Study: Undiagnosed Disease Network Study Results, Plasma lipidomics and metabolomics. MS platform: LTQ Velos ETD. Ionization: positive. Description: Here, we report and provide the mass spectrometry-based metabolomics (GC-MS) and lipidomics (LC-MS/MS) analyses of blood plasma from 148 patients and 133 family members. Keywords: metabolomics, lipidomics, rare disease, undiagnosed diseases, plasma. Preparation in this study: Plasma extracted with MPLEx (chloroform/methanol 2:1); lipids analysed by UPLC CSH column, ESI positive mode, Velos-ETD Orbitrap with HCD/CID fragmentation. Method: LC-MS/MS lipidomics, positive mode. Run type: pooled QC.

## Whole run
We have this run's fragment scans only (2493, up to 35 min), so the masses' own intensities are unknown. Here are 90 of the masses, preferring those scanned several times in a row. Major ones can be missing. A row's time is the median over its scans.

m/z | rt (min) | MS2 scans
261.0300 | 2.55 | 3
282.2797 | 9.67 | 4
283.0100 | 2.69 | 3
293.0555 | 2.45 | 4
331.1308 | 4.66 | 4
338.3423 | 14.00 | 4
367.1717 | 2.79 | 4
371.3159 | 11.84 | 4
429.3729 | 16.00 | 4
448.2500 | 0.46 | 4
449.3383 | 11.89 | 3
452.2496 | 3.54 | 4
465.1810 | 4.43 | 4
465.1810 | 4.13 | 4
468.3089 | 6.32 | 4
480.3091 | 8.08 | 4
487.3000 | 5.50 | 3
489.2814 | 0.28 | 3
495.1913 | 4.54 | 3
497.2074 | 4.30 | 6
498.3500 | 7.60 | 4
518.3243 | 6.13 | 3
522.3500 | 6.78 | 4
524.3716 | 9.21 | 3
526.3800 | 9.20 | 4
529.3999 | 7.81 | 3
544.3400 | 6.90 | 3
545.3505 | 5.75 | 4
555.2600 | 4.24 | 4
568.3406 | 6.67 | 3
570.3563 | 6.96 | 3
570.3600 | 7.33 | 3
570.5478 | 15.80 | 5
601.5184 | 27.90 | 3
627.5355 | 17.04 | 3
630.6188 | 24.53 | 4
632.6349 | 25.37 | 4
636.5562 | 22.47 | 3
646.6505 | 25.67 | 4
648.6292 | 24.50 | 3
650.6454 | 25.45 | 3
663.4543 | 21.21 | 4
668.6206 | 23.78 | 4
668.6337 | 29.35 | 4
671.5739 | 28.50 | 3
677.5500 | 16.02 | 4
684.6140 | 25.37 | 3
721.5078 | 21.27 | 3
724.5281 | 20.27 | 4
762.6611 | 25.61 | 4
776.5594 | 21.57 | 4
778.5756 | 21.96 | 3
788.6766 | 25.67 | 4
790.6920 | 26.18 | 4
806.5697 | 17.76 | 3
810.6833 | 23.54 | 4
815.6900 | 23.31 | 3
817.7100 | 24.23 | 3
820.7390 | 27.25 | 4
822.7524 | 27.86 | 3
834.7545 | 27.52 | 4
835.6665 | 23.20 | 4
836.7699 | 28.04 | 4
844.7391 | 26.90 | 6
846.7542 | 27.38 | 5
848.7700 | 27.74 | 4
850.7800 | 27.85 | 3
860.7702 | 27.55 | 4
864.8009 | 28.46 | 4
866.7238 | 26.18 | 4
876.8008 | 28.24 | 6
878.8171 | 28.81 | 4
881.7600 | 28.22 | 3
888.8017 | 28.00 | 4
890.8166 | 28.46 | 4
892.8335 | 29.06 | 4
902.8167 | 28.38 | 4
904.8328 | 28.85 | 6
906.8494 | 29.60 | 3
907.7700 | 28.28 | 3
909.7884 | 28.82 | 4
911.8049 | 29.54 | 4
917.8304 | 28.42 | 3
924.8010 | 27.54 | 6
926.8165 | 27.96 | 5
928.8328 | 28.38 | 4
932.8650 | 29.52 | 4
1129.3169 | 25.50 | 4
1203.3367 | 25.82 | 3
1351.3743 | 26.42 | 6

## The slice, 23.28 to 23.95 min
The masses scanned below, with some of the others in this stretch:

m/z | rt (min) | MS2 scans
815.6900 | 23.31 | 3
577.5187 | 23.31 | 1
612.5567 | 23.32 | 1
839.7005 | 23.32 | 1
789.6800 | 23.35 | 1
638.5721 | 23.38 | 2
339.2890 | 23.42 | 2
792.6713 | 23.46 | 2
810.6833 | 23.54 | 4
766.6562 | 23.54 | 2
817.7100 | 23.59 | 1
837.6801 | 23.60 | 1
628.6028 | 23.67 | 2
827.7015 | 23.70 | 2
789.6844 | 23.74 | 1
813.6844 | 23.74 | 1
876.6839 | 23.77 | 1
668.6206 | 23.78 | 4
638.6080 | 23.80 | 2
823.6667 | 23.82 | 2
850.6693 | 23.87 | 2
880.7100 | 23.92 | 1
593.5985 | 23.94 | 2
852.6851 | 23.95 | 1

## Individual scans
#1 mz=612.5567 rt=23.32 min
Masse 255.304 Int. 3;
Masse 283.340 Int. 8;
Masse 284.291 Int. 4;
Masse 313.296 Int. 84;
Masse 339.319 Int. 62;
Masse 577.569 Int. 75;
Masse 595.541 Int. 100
Tentative composition C37H74NO5+. A better scan would help confirm this. Much of the strong signal is not assigned to this ion.

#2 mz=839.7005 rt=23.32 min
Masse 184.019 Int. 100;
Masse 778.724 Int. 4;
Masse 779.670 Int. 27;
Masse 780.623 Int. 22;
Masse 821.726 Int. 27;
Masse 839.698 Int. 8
Probably SM 44:3;O2, C49H95N2O6P, as [M+H]+. A better scan would help confirm this.
Fragment ions: 839.698 C49H96N2O6P+ (precursor) | 779.670 C48H92O5P+ (CH4N2O lost)

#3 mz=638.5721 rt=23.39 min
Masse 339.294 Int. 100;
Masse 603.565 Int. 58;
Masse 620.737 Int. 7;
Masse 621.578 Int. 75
Tentative composition C39H76NO5+. Much of the strong signal is not assigned to this ion.

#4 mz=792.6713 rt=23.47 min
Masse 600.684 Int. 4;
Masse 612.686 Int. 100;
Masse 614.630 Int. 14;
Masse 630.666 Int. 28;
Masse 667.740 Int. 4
The ion is C48H90NO7+. A better scan would help confirm this. Much of the strong signal is not assigned to this ion.

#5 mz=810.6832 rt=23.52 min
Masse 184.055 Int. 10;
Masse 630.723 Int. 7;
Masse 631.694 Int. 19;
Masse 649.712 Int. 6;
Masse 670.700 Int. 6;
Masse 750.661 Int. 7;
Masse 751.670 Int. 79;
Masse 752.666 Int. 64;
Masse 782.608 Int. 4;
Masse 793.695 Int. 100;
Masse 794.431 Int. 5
Tentative composition C48H92NO8+. A better scan would help confirm this. Much of the strong signal is not assigned to this ion.

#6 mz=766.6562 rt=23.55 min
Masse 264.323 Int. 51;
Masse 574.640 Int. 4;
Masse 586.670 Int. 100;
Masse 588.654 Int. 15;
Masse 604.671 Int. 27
The ion is C46H88NO7+. A better scan would help confirm this. Much of the strong signal is not assigned to this ion.

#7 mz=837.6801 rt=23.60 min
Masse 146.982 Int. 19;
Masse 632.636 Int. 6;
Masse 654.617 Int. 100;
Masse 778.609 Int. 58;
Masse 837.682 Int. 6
Probably SM 42:1;O2, C47H95N2O6P, as [M+Na]+.
Fragment ions: 837.682 C47H95N2NaO6P+ (precursor) | 778.609 C44H86NNaO6P+ (C3H9N lost) | 632.636 C42H82NO2+ | 146.982 C2H5NaO4P+

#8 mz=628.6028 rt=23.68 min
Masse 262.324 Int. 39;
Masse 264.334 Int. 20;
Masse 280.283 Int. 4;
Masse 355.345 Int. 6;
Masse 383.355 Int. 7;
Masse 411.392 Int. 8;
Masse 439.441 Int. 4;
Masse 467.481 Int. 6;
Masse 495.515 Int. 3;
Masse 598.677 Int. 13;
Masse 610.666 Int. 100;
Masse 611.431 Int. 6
The ion is C42H78NO2+. A better scan would help confirm this. Much of the strong signal is not assigned to this ion.

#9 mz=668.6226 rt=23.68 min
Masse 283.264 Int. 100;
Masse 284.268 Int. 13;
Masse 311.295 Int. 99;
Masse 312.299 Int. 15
Tentative composition C41H82NO5+.
Fragment ions: 311.295 C20H39O2+ | 283.264 C18H35O2+

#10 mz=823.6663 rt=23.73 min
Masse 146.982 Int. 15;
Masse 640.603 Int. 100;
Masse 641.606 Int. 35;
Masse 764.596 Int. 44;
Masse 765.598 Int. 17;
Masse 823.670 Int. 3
Likely formula C46H93N2O6P ([M+Na]+, ion C46H93N2NaO6P+). Class: Sphingolipids.
Fragment ions: 823.670 C46H93N2NaO6P+ (precursor) | 764.596 C43H84NNaO6P+ (C3H9N lost) | 146.982 C2H5NaO4P+

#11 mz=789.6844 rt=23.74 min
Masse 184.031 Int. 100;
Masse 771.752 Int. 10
Tentative composition C45H94N2O6P+. A better scan would help confirm this.

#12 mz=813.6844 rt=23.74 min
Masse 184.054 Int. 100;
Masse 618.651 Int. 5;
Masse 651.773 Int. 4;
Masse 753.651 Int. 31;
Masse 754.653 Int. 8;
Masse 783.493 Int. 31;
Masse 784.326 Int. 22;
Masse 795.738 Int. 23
Tentative composition C47H94N2O6P+. A better scan would help confirm this. Much of the strong signal is not assigned to this ion.

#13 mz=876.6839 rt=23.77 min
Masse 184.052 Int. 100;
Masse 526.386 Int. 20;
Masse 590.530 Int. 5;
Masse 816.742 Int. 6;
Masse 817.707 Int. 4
Probably PC O-44:6, C52H94NO7P, as [M+H]+. A better scan would help confirm this.
Fragment ions: 526.386 C26H57NO7P+

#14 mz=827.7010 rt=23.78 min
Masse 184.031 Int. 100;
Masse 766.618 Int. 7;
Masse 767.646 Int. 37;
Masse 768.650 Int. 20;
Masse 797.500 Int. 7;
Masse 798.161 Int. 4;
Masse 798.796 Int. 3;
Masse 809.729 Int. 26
A weak lead: SM 43:2;O2, C48H95N2O6P, [M+H]+. A better scan would help confirm this.
Fragment ions: 767.646 C45H88N2O5P+ (C3H8O lost)

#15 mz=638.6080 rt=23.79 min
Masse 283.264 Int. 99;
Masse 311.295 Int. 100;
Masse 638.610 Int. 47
The ion is C40H80NO4+.
Fragment ions: 638.610 C40H80NO4+ (precursor) | 311.295 C20H39O2+ | 283.264 C18H35O2+

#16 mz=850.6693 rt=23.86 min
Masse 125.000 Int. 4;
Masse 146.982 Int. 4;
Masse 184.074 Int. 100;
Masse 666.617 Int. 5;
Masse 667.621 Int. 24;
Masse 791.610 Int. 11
[M+H]+ of PC O-42:5, C50H92NO7P.
Fragment ions: 184.074 C5H15NO4P+

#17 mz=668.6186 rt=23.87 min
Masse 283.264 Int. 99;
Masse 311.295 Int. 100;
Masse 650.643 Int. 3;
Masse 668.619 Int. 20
Tentative composition C41H82NO5+.
Fragment ions: 668.619 C41H82NO5+ (precursor) | 311.295 C20H39O2+ | 283.264 C18H35O2+

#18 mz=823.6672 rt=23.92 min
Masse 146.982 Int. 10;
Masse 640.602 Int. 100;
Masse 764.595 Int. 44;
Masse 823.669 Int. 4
Likely formula C46H93N2O6P ([M+Na]+, ion C46H93N2NaO6P+).
Fragment ions: 823.669 C46H93N2NaO6P+ (precursor) | 764.595 C43H84NNaO6P+ (C3H9N lost) | 146.982 C2H5NaO4P+

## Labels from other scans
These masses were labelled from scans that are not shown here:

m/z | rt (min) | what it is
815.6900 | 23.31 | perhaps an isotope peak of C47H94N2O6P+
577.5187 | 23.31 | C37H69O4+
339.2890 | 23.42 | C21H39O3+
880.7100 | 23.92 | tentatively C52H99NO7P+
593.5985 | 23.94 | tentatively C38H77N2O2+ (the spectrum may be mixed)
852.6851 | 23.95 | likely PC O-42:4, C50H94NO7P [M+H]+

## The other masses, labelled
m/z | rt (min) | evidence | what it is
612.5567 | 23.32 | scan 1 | tentatively C37H74NO5+ (the spectrum may be mixed)
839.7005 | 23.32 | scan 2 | likely SM 44:3;O2, C49H95N2O6P [M+H]+
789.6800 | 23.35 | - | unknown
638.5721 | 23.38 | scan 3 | tentatively C39H76NO5+ (the spectrum may be mixed)
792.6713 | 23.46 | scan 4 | probably C48H90NO7+ (the spectrum may be mixed)
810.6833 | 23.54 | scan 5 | tentatively C48H92NO8+ (the spectrum may be mixed)
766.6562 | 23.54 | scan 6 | probably C46H88NO7+ (the spectrum may be mixed)
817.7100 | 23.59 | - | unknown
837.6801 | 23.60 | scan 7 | likely SM 42:1;O2, C47H95N2O6P [M+Na]+
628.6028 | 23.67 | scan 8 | probably C42H78NO2+ (the spectrum may be mixed)
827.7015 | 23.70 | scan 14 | tentatively SM 43:2;O2, C48H95N2O6P [M+H]+
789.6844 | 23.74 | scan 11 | tentatively C45H94N2O6P+
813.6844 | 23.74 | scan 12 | tentatively C47H94N2O6P+ (the spectrum may be mixed)
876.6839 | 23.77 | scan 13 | likely PC O-44:6, C52H94NO7P [M+H]+
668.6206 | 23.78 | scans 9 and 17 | tentatively C41H82NO5+
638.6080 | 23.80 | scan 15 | C40H80NO4+
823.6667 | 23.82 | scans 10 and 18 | probably C46H93N2O6P [M+Na]+
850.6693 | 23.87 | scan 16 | PC O-42:5, C50H92NO7P [M+H]+